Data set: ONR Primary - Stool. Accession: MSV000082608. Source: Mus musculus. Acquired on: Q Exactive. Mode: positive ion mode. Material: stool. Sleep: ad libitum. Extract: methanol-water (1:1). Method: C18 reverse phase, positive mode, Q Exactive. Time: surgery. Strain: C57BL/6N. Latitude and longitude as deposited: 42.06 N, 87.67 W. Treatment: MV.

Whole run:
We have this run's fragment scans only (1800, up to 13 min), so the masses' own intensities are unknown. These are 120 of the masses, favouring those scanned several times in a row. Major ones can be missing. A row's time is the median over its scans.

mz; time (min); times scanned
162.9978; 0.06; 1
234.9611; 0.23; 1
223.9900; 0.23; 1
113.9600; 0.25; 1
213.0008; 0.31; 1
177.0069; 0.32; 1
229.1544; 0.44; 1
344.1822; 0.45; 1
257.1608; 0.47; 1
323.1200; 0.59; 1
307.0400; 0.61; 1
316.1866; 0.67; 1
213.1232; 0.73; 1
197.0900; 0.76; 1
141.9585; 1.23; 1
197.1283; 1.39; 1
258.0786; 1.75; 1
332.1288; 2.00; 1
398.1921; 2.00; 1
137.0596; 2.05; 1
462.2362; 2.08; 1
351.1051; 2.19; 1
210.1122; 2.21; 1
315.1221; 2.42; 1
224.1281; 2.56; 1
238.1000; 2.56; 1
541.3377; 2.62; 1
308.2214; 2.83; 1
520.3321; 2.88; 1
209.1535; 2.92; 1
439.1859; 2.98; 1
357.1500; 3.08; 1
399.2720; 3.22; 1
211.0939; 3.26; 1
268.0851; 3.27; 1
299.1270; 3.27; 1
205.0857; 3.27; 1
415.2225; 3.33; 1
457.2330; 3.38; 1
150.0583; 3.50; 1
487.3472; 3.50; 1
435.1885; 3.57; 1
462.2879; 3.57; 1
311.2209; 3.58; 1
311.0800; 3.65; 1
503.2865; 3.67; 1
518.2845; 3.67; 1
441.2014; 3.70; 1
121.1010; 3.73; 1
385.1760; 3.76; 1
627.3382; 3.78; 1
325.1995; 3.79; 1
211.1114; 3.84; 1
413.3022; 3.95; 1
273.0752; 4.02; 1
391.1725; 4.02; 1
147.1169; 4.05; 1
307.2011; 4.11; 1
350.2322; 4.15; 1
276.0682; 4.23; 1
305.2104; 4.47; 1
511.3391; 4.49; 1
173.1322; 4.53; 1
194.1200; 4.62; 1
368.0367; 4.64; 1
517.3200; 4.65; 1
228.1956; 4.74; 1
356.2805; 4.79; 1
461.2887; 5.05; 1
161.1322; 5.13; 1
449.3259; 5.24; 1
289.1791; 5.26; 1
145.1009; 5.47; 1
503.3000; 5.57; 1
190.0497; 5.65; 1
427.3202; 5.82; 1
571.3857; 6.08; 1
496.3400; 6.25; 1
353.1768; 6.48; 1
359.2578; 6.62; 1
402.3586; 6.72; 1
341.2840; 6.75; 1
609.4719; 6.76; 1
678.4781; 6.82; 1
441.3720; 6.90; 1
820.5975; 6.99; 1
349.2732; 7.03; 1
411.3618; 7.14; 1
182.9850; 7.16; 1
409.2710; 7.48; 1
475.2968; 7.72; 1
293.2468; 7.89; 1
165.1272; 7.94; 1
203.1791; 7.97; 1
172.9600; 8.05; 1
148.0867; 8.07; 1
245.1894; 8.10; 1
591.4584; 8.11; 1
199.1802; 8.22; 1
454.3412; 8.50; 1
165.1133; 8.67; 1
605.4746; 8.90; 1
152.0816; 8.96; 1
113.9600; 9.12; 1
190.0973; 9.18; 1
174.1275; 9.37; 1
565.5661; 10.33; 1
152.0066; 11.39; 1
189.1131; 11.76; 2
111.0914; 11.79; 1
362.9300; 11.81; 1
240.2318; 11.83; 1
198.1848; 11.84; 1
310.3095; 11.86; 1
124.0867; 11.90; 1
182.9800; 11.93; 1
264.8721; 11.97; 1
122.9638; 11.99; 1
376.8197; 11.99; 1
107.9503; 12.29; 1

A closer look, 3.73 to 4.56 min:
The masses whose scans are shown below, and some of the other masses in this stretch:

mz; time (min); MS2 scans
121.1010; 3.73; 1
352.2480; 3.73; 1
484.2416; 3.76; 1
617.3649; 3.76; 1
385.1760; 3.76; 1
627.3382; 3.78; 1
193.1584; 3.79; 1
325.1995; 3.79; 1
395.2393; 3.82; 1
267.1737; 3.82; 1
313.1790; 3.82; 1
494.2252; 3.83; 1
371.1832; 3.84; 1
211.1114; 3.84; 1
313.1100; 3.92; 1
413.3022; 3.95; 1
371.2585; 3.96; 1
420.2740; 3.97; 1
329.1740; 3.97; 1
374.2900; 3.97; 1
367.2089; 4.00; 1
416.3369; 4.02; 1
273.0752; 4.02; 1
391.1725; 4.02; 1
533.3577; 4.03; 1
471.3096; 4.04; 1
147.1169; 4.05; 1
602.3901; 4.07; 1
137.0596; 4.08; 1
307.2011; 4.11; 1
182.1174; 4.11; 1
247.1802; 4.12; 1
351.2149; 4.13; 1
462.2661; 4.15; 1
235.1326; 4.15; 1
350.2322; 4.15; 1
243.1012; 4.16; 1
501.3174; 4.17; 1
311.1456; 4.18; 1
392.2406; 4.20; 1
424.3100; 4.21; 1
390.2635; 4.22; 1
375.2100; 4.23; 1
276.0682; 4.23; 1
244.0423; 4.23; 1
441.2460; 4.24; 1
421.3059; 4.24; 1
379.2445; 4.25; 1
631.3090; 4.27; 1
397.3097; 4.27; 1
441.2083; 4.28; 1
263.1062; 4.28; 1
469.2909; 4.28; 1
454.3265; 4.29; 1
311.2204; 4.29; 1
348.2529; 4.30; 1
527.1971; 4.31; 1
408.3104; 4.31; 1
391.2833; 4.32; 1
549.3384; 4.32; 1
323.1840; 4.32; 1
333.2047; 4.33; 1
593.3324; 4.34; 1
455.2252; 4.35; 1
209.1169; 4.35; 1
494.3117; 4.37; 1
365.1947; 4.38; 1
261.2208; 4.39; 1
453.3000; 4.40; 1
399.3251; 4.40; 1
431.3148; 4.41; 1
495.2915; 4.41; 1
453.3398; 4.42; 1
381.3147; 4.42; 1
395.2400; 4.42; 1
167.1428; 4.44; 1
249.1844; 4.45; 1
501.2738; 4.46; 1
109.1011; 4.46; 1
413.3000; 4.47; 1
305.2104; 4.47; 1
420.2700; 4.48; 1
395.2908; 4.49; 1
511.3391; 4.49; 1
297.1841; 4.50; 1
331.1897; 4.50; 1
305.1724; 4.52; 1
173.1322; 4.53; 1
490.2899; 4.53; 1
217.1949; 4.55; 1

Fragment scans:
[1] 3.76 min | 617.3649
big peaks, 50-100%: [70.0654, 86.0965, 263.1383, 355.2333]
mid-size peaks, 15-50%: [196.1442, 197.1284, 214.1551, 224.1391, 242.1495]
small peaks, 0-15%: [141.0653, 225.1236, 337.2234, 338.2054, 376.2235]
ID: Likely formula C31H48N6O7 ([M+H]+, ion C31H49N6O7+). Likely class: Polypeptides.
Peaks:
  376.2235 = C20H30N3O4+
  355.2333 = C17H31N4O4+
  337.2234 = C17H29N4O3+
  263.1383 = C14H19N2O3+
  242.1495 = C11H20N3O3+
  225.1236 = C11H17N2O3+
  224.1391 = C11H18N3O2+
  214.1551 = C10H20N3O2+
  197.1284 = C10H17N2O2+
  196.1442 = C10H18N3O+
  141.0653 = C6H9N2O2+
  86.0965 = C5H12N+
  70.0654 = C4H8N+

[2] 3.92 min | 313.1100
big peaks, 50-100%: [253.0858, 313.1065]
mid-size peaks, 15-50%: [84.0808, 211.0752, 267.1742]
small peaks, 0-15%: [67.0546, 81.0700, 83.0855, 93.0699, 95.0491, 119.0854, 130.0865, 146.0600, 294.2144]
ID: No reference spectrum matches. No formula scored well. By mass alone: 119.0854 C9H11+, 93.0699 C7H9+, 84.0808 C5H10N+, 83.0855 C6H11+, 81.0700 C6H9+, 67.0546 C5H7+. Commonly read as 84.0808 (lysine or pipecolate immonium), though other structures fit.

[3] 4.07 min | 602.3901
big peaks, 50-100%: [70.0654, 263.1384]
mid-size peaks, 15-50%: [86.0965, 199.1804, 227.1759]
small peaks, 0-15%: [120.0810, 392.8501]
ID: Likely formula C32H51N5O6 ([M+H]+, ion C32H52N5O6+). Likely class: Polypeptides.
Peaks:
  263.1384 = C14H19N2O3+
  227.1759 = C12H23N2O2+
  199.1804 = C11H23N2O+
  120.0810 = C8H10N+
  86.0965 = C5H12N+
  70.0654 = C4H8N+

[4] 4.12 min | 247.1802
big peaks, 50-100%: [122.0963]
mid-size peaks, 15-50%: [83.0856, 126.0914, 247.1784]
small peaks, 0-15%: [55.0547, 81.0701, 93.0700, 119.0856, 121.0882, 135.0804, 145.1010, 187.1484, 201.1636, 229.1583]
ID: Ion formula C15H23N2O+; adduct and structure open.
Peaks:
  247.1784 = C15H23N2O+ (precursor)
  187.1484 = C14H19+ (loss of CH4N2O)
  145.1010 = C11H13+
  135.0804 = C9H11O+
  126.0914 = C7H12NO+
  122.0963 = C8H12N+
  119.0856 = C9H11+
  93.0700 = C7H9+
  83.0856 = C6H11+
  81.0701 = C6H9+
  55.0547 = C4H7+

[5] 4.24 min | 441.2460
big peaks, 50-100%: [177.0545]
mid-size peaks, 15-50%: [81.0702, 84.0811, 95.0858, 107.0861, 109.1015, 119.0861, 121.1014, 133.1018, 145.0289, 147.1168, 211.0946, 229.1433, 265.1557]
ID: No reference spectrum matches. No formula scored well. By mass alone: 147.1168 C11H15+, 133.1018 C10H13+, 121.1014 C9H13+, 119.0861 C9H11+, 109.1015 C8H13+, 107.0861 C8H11+, 95.0858 C7H11+, 84.0811 C5H10N+, 81.0702 C6H9+. Commonly read as 84.0811 (lysine or pipecolate immonium), though other structures fit.

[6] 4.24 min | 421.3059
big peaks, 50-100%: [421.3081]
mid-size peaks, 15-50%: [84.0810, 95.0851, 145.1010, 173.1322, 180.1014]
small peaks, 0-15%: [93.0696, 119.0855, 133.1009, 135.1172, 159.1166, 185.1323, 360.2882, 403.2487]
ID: Best ion formula, uncertain: C24H41N2O4+. This scan alone may not settle the call.
Peaks:
  421.3081 = C24H41N2O4+ (precursor)
  360.2882 = C23H38NO2+ (loss of CH3NO2)
  185.1323 = C14H17+
  180.1014 = C10H14NO2+
  173.1322 = C13H17+
  159.1166 = C12H15+
  145.1010 = C11H13+
  135.1172 = C10H15+
  133.1009 = C10H13+
  119.0855 = C9H11+
  95.0851 = C7H11+
  93.0696 = C7H9+
  84.0810 = C5H10N+

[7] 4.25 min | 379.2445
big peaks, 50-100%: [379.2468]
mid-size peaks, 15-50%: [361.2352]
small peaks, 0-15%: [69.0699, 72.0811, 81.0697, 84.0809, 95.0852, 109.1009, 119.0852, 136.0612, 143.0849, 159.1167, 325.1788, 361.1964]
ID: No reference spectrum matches. No formula scored well. Neutral losses: H2O to 361.2352. By mass alone: 159.1167 C12H15+, 143.0849 C11H11+, 119.0852 C9H11+, 109.1009 C8H13+, 95.0852 C7H11+, 84.0809 C5H10N+, 81.0697 C6H9+, 72.0811 C4H10N+, 69.0699 C5H9+.

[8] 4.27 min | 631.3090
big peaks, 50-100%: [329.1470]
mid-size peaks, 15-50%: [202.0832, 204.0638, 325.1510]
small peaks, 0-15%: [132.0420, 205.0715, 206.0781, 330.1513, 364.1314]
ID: Best ion formula, uncertain: C33H44N4NaO7+.
Ranked candidates for C33H44N4O7 [M+Na]+:
  CCC1=C(C)C(Cc2[nH]c(Cc3[nH]c(CC4NC(=O)C(C)=C4CCO)c(C)c3CCC(=O)O)c(CCC(=O)O)c2C)NC1=O: 0.25
  something else: 0.75
Peaks:
  329.1470 = C16H22N2NaO4+
  202.0832 = C10H13NNaO2+
  132.0420 = C6H7NNaO+

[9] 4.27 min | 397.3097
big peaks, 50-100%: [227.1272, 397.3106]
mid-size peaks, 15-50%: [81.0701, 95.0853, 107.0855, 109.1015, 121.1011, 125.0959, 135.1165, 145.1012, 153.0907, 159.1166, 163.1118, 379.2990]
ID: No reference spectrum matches. No formula scored well. Neutral losses: H2O to 379.2990. By mass alone: 163.1118 C11H15O+, 159.1166 C12H15+, 145.1012 C11H13+, 135.1165 C10H15+, 125.0959 C8H13O+, 121.1011 C9H13+, 109.1015 C8H13+, 107.0855 C8H11+, 95.0853 C7H11+, 81.0701 C6H9+.

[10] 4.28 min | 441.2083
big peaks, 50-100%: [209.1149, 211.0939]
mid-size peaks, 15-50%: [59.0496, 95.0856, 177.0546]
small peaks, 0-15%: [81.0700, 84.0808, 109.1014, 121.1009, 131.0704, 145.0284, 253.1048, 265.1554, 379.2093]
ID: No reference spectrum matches. No formula scored well. By mass alone: 131.0704 C6H11O3+, 121.1009 C9H13+, 109.1014 C8H13+, 95.0856 C7H11+, 84.0808 C5H10N+, 81.0700 C6H9+, 59.0496 C3H7O+.

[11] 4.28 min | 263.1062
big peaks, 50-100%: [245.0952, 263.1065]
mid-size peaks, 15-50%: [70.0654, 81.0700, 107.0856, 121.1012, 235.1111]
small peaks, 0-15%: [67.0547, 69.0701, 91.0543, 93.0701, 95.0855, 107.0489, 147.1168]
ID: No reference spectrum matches. No formula scored well. Neutral losses: H2O to 245.0952, CO to 235.1111. By mass alone: 121.1012 C9H13+, 107.0856 C8H11+, 95.0855 C7H11+, 93.0701 C7H9+, 91.0543 C7H7+, 81.0700 C6H9+, 70.0654 C4H8N+, 69.0701 C5H9+, 67.0547 C5H7+. Commonly read as 70.0654 (proline immonium), though other structures fit.

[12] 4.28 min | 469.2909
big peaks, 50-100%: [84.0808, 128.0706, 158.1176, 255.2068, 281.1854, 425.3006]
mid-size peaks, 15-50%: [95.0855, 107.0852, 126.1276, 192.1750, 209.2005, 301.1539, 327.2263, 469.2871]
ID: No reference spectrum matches. Candidate ion formulas, none certain: C24H41N2O7+ 0.26. Neutral losses: CO2 to 425.3006. By mass alone: 158.1176 C8H16NO2+, 128.0706 C6H10NO2+, 126.1276 C8H16N+, 107.0852 C8H11+, 95.0855 C7H11+, 84.0808 C5H10N+. Commonly read as 84.0808 (lysine or pipecolate immonium), though other structures fit.

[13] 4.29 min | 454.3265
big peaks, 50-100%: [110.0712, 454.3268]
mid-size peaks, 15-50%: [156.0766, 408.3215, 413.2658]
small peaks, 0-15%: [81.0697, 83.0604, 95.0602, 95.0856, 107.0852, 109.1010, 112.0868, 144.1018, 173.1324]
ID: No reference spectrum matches. No formula scored well. Neutral losses: CH2O2 to 408.3215. By mass alone: 156.0766 C6H10N3O2+, 144.1018 C7H14NO2+, 112.0868 C5H10N3+, 110.0712 C5H8N3+, 95.0856 C7H11+, 95.0602 C5H7N2+, 83.0604 C4H7N2+. Commonly read as 110.0712 (histidine immonium), though other structures fit.

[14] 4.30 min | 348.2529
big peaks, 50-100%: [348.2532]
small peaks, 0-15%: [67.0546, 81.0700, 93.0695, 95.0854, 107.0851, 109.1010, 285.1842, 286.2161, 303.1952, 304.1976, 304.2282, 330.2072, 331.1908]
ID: Ion formula C21H34NO3+; adduct and structure open. This scan alone may not settle the call.
Peaks:
  348.2532 = C21H34NO3+ (precursor)
  304.2282 = C19H30NO2+ (loss of C2H4O)
  303.1952 = C19H27O3+ (loss of C2H7N)
  286.2161 = C19H28NO+ (loss of C2H6O2)
  285.1842 = C19H25O2+
  109.1010 = C8H13+
  107.0851 = C8H11+
  95.0854 = C7H11+
  93.0695 = C7H9+
  81.0700 = C6H9+
  67.0546 = C5H7+

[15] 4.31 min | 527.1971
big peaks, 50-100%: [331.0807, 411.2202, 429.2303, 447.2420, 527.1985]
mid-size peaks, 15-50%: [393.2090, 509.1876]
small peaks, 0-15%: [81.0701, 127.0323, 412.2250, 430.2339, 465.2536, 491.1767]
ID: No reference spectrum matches. Candidate ion formulas, none certain: C25H36ClN2O6S+ 0.09. Neutral losses: H2O to 509.1876, SO3 to 447.2420.

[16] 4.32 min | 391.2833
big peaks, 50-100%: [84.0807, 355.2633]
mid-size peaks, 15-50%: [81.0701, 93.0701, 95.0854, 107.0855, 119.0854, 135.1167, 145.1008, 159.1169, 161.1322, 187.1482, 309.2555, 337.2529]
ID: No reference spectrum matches. No formula scored well. Neutral losses: 2 H2O to 355.2633, 3 H2O to 337.2529. By mass alone: 161.1322 C12H17+, 159.1169 C12H15+, 145.1008 C11H13+, 135.1167 C10H15+, 119.0854 C9H11+, 107.0855 C8H11+, 95.0854 C7H11+, 93.0701 C7H9+, 84.0807 C5H10N+, 81.0701 C6H9+. Commonly read as 84.0807 (lysine or pipecolate immonium), though other structures fit.

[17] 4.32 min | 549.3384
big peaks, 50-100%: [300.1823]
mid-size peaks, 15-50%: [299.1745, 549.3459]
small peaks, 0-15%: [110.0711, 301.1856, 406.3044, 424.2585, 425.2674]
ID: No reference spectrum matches. Candidate ion formulas, none certain: C27H45N6O6+ 0.09. By mass alone: 110.0711 C5H8N3+.

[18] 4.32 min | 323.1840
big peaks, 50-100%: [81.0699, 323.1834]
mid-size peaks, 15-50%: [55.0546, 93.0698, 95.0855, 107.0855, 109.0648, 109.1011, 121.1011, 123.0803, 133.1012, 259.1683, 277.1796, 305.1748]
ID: Ion formula C18H27O5+; adduct and structure open.
Peaks:
  323.1834 = C18H27O5+ (precursor)
  305.1748 = C18H25O4+ (loss of H2O)
  277.1796 = C17H25O3+ (loss of CH2O2)
  259.1683 = C17H23O2+ (loss of CH2O2 + H2O)
  133.1012 = C10H13+
  123.0803 = C8H11O+
  121.1011 = C9H13+
  109.1011 = C8H13+
  109.0648 = C7H9O+
  107.0855 = C8H11+
  95.0855 = C7H11+
  93.0698 = C7H9+
  81.0699 = C6H9+
  55.0546 = C4H7+

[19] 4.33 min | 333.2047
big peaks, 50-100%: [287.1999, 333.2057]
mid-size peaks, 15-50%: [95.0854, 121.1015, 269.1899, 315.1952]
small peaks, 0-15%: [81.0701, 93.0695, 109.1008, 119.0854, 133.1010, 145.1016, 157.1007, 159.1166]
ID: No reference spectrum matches. No formula scored well. Neutral losses: H2O to 315.1952, CH2O2 to 287.1999, CH2O2 + H2O to 269.1899. By mass alone: 159.1166 C12H15+, 157.1007 C12H13+, 145.1016 C11H13+, 133.1010 C10H13+, 121.1015 C9H13+, 119.0854 C9H11+, 109.1008 C8H13+, 95.0854 C7H11+, 93.0695 C7H9+, 81.0701 C6H9+.

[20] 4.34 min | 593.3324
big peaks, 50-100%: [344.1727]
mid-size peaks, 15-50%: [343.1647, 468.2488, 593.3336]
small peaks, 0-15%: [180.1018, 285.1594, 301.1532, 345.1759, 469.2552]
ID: Likely formula C33H44N4O6 ([M+H]+, ion C33H45N4O6+). Likely class: Tetrapyrroles and derivatives.
Ranked candidates for C33H44N4O6 [M+H]+:
  CCC1=C(C)C(Cc2[nH]c(C=C3N=C(CC4NC(=O)C(C)C4CC)C(C)=C3CCC(=O)O)c(CCC(=O)O)c2C)NC1=O (in silico): 0.16
  something else: 0.84
Peaks:
  593.3336 = C33H45N4O6+ (precursor)
  468.2488 = C26H34N3O5+
  344.1727 = C19H24N2O4+•
  343.1647 = C19H23N2O4+
  285.1594 = C17H21N2O2+
  180.1018 = C10H14NO2+

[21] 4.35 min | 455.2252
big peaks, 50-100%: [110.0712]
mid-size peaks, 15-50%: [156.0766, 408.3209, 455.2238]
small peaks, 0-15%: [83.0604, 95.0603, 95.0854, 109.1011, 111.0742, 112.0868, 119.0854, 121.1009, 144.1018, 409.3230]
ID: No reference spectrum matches. No formula scored well. By mass alone: 156.0766 C6H10N3O2+, 144.1018 C7H14NO2+, 121.1009 C9H13+, 119.0854 C9H11+, 112.0868 C5H10N3+, 110.0712 C5H8N3+, 109.1011 C8H13+, 95.0854 C7H11+, 95.0603 C5H7N2+, 83.0604 C4H7N2+. Commonly read as 110.0712 (histidine immonium), though other structures fit.

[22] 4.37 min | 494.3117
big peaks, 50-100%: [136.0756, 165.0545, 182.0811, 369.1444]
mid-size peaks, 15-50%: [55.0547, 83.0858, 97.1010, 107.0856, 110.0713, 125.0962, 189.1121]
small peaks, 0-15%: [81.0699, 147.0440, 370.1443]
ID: Best ion formula, uncertain: C27H44NO7+. Likely class: Carboxylic acids and derivatives.
Peaks:
  189.1121 = C9H17O4+
  182.0811 = C9H12NO3+
  165.0545 = C9H9O3+
  147.0440 = C9H7O2+
  136.0756 = C8H10NO+
  125.0962 = C8H13O+
  107.0856 = C8H11+
  97.1010 = C7H13+
  83.0858 = C6H11+
  81.0699 = C6H9+
  55.0547 = C4H7+

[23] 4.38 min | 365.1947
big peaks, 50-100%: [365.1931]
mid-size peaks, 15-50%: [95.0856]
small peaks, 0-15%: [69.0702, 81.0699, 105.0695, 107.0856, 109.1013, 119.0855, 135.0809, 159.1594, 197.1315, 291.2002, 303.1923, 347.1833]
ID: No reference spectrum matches. No formula scored well. Neutral losses: H2O to 347.1833. By mass alone: 135.0809 C9H11O+, 119.0855 C9H11+, 109.1013 C8H13+, 107.0856 C8H11+, 105.0695 C8H9+, 95.0856 C7H11+, 81.0699 C6H9+, 69.0702 C5H9+.

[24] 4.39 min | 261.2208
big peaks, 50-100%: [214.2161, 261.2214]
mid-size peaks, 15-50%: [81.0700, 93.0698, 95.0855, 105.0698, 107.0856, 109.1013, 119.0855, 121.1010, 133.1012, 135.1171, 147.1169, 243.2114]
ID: Ion formula C18H29O+; adduct and structure open.
Peaks:
  261.2214 = C18H29O+ (precursor)
  243.2114 = C18H27+ (loss of H2O)
  147.1169 = C11H15+
  135.1171 = C10H15+
  133.1012 = C10H13+
  121.1010 = C9H13+
  119.0855 = C9H11+
  109.1013 = C8H13+
  107.0856 = C8H11+
  105.0698 = C8H9+
  95.0855 = C7H11+
  93.0698 = C7H9+
  81.0700 = C6H9+

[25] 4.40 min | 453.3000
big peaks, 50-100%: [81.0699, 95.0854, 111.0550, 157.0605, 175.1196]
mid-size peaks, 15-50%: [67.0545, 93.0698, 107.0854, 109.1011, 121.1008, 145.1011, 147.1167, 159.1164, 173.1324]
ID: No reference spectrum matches. No formula scored well. By mass alone: 173.1324 C13H17+, 159.1164 C12H15+, 157.0605 C6H9N2O3+, 147.1167 C11H15+, 145.1011 C11H13+, 121.1008 C9H13+, 111.0550 C5H7N2O+, 109.1011 C8H13+, 107.0854 C8H11+, 95.0854 C7H11+, 93.0698 C7H9+, 81.0699 C6H9+, 67.0545 C5H7+.

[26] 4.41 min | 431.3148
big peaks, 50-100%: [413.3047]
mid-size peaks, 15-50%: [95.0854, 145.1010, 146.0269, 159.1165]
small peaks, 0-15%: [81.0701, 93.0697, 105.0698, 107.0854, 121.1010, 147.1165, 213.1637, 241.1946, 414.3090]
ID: [M+H-2H2O]+ of C27H46O6; probably CC(CCCC(CO)C(=O)O)C1CCC2C3C(O)CC4CC(O)CCC4(C)C3CC(O)C12C or a near isomer. Likely class: Steroids and steroid derivatives.
Ranked candidates for C27H46O6 [M+H-2H2O]+:
  CC(CCCC(CO)C(=O)O)C1CCC2C3C(O)CC4CC(O)CCC4(C)C3CC(O)C12C: 0.32
  CC(CCC(O)C(C)C(=O)O)C1CCC2C3C(O)CC4CC(O)CCC4(C)C3CC(O)C12C: 0.07
  CC(CC(O)CC(C)C1CCC2C3C(O)CC4CC(O)CCC4(C)C3CC(O)C12C)C(=O)O: 0.04
  something else: 0.57
Peaks:
  413.3047 = C27H41O3+ (loss of H2O)
  241.1946 = C18H25+
  213.1637 = C16H21+
  159.1165 = C12H15+
  147.1165 = C11H15+
  145.1010 = C11H13+
  121.1010 = C9H13+
  107.0854 = C8H11+
  105.0698 = C8H9+
  95.0854 = C7H11+
  93.0697 = C7H9+
  81.0701 = C6H9+

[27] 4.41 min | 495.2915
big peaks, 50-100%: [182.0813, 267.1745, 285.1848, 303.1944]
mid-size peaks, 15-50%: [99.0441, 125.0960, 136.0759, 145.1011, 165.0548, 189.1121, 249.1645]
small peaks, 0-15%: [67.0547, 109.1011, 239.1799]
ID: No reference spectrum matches. Candidate ion formulas, none certain: C22H43N2O10+ 0.25. By mass alone: 145.1011 C11H13+, 136.0759 C8H10NO+, 125.0960 C8H13O+, 109.1011 C8H13+, 99.0441 C5H7O2+, 67.0547 C5H7+. Commonly read as 136.0759 (tyrosine immonium), though other structures fit.

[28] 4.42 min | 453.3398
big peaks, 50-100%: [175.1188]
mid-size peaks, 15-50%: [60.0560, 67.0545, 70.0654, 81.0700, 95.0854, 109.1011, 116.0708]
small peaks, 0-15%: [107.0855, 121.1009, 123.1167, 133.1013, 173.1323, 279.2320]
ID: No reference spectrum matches. No formula scored well. By mass alone: 173.1323 C13H17+, 133.1013 C10H13+, 123.1167 C9H15+, 121.1009 C9H13+, 116.0708 C5H10NO2+, 109.1011 C8H13+, 107.0855 C8H11+, 95.0854 C7H11+, 81.0700 C6H9+, 70.0654 C4H8N+, 67.0545 C5H7+. Commonly read as 70.0654 (proline immonium), though other structures fit.

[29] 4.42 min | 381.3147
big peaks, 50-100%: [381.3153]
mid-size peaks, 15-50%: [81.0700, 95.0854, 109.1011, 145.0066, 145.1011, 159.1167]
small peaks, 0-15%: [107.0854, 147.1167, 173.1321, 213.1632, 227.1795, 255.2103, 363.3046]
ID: Ion formula C27H41O+; adduct and structure open. Likely class: Steroids and steroid derivatives.
Ranked candidates:
  Secalciferol, C=C1CCC(O)CC1=CC=C1CCCC2(C)C1CCC2C(C)CCC(O)C(C)(C)O as [M+H-2H2O]+: 0.11
  CC(CCC(O)C(C)(C)O)C1CCC2C3=CC=C4CC(O)CCC4(C)C3CCC21C as [M+H-2H2O]+: 0.08
  24-keto-25dehydrocholesterol, C=C(C)C(=O)CCC(C)C1CCC2C3CC=C4CC(O)CCC4(C)C3CCC12C as [M+H-H2O]+: 0.07
  C=C(C)CC=CC(C)C1CCC2C3=CC=C4CC(O)CCC4(C)C3CCC21C as [M+H]+: 0.06
  something else: 0.68
Peaks:
  381.3153 = C27H41O+ (precursor)
  363.3046 = C27H39+ (loss of H2O)
  255.2103 = C19H27+
  227.1795 = C17H23+
  213.1632 = C16H21+
  173.1321 = C13H17+
  159.1167 = C12H15+
  147.1167 = C11H15+
  145.1011 = C11H13+
  109.1011 = C8H13+
  107.0854 = C8H11+
  95.0854 = C7H11+
  81.0700 = C6H9+

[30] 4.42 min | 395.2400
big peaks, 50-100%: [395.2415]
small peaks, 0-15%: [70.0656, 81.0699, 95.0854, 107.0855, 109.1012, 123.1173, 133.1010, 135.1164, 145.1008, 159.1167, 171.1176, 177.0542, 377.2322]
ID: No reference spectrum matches. No formula scored well. By mass alone: 159.1167 C12H15+, 145.1008 C11H13+, 135.1164 C10H15+, 133.1010 C10H13+, 123.1173 C9H15+, 109.1012 C8H13+, 107.0855 C8H11+, 95.0854 C7H11+, 81.0699 C6H9+, 70.0656 C4H8N+. Commonly read as 70.0656 (proline immonium), though other structures fit.

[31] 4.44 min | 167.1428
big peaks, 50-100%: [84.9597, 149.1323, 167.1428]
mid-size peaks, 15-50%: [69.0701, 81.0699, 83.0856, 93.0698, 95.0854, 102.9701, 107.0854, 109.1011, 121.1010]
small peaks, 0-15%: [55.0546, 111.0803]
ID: Ion formula C11H19O+; adduct and structure open.
Peaks:
  167.1428 = C11H19O+ (precursor)
  149.1323 = C11H17+ (loss of H2O)
  121.1010 = C9H13+ (loss of C2H6O)
  111.0803 = C7H11O+ (loss of C4H8)
  109.1011 = C8H13+ (loss of C3H6O)
  107.0854 = C8H11+ (loss of C3H8O)
  95.0854 = C7H11+ (loss of C4H8O)
  93.0698 = C7H9+ (loss of C4H10O)
  83.0856 = C6H11+ (loss of C5H8O)
  81.0699 = C6H9+ (loss of C5H10O)
  69.0701 = C5H9+ (loss of C6H10O)
  55.0546 = C4H7+

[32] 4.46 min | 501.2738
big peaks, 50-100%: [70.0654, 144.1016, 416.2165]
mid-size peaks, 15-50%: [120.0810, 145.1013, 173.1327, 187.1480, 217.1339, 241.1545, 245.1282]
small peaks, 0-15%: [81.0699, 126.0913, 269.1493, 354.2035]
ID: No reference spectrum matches. Candidate ion formulas, none certain: C23H41N4O6S+ 0.12. By mass alone: 173.1327 C13H17+, 145.1013 C11H13+, 144.1016 C7H14NO2+, 126.0913 C7H12NO+, 120.0810 C8H10N+, 81.0699 C6H9+, 70.0654 C4H8N+. Commonly read as 120.0810 (phenylalanine immonium), 70.0654 (proline immonium), though other structures fit.

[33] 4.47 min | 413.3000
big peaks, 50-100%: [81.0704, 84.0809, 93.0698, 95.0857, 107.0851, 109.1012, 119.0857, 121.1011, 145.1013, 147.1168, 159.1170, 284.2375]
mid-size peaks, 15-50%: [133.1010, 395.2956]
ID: Ion formula C22H41N2O5+; adduct and structure open. Another ion of the same compound would help confirm this.
Peaks:
  284.2375 = C20H30N+
  159.1170 = C12H15+
  147.1168 = C11H15+
  145.1013 = C11H13+
  133.1010 = C10H13+
  121.1011 = C9H13+
  119.0857 = C9H11+
  109.1012 = C8H13+
  107.0851 = C8H11+
  95.0857 = C7H11+
  93.0698 = C7H9+
  84.0809 = C5H10N+
  81.0704 = C6H9+

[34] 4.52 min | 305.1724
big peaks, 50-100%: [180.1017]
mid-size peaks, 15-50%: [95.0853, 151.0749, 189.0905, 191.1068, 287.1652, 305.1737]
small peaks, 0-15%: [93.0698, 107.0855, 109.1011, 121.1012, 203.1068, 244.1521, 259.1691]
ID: Best ion formula, uncertain: C18H25O4+.
Peaks:
  305.1737 = C18H25O4+ (precursor)
  287.1652 = C18H23O3+ (loss of H2O)
  259.1691 = C17H23O2+ (loss of CH2O2)
  203.1068 = C13H15O2+
  191.1068 = C12H15O2+
  189.0905 = C12H13O2+
  151.0749 = C9H11O2+
  121.1012 = C9H13+
  109.1011 = C8H13+
  107.0855 = C8H11+
  95.0853 = C7H11+
  93.0698 = C7H9+

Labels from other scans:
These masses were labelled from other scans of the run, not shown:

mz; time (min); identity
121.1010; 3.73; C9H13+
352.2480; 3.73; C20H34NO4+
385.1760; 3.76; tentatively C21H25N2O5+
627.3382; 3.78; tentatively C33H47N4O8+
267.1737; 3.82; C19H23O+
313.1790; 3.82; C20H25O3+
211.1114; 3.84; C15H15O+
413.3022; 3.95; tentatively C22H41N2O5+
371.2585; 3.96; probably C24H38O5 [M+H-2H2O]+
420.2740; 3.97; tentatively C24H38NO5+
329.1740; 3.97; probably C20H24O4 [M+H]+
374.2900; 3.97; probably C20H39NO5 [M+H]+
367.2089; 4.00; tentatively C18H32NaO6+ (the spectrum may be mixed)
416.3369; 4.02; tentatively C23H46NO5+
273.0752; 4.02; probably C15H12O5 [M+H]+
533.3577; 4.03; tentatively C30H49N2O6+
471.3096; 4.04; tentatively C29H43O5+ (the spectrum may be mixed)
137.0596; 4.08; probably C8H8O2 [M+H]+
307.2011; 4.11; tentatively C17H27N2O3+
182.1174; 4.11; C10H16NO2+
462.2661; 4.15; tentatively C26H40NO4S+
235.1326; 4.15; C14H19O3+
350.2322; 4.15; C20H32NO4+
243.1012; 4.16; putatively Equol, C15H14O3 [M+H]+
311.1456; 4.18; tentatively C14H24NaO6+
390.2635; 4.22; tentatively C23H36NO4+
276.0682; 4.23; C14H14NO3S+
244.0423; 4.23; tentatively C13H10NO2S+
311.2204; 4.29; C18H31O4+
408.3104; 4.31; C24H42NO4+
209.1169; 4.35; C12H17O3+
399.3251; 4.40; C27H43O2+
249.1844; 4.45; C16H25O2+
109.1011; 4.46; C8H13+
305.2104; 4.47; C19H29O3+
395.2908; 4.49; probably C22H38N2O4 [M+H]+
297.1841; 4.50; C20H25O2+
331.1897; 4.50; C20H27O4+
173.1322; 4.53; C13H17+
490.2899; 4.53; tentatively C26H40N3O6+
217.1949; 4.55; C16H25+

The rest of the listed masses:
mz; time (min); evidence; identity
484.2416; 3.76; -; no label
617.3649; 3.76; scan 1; probably C31H48N6O7 [M+H]+
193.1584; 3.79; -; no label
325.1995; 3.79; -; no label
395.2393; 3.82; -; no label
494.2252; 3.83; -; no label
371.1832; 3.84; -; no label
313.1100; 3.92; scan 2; no label
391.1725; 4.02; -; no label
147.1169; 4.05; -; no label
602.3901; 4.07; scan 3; probably C32H51N5O6 [M+H]+
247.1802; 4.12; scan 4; C15H23N2O+
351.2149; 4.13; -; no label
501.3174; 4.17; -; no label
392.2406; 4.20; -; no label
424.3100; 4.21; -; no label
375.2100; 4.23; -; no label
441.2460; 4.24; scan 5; no label
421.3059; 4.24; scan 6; tentatively C24H41N2O4+
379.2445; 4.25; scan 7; no label
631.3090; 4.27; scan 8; tentatively C33H44N4NaO7+
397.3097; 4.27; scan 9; no label
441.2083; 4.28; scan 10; no label
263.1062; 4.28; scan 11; no label
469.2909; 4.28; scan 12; no label
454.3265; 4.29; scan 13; no label
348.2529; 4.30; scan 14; probably C21H34NO3+
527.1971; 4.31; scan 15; no label
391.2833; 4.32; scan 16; no label
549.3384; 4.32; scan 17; no label
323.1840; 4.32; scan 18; C18H27O5+
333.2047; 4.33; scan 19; no label
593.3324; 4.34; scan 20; probably C33H44N4O6 [M+H]+
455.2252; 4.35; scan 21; no label
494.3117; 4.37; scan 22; tentatively C27H44NO7+
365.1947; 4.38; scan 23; no label
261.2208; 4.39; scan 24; C18H29O+
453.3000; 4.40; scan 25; no label
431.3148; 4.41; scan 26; likely CC(CCCC(CO)C(=O)O)C1CCC2C3C(O)CC4CC(O)CCC4(C)C3CC(O)C12C or an isomer, C27H46O6 [M+H-2H2O]+
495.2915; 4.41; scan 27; no label
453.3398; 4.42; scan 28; no label
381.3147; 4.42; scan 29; C27H41O+
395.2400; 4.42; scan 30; no label
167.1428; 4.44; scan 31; C11H19O+
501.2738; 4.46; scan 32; no label
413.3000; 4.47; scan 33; probably C22H41N2O5+
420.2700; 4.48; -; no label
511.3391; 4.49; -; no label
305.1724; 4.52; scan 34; tentatively C18H25O4+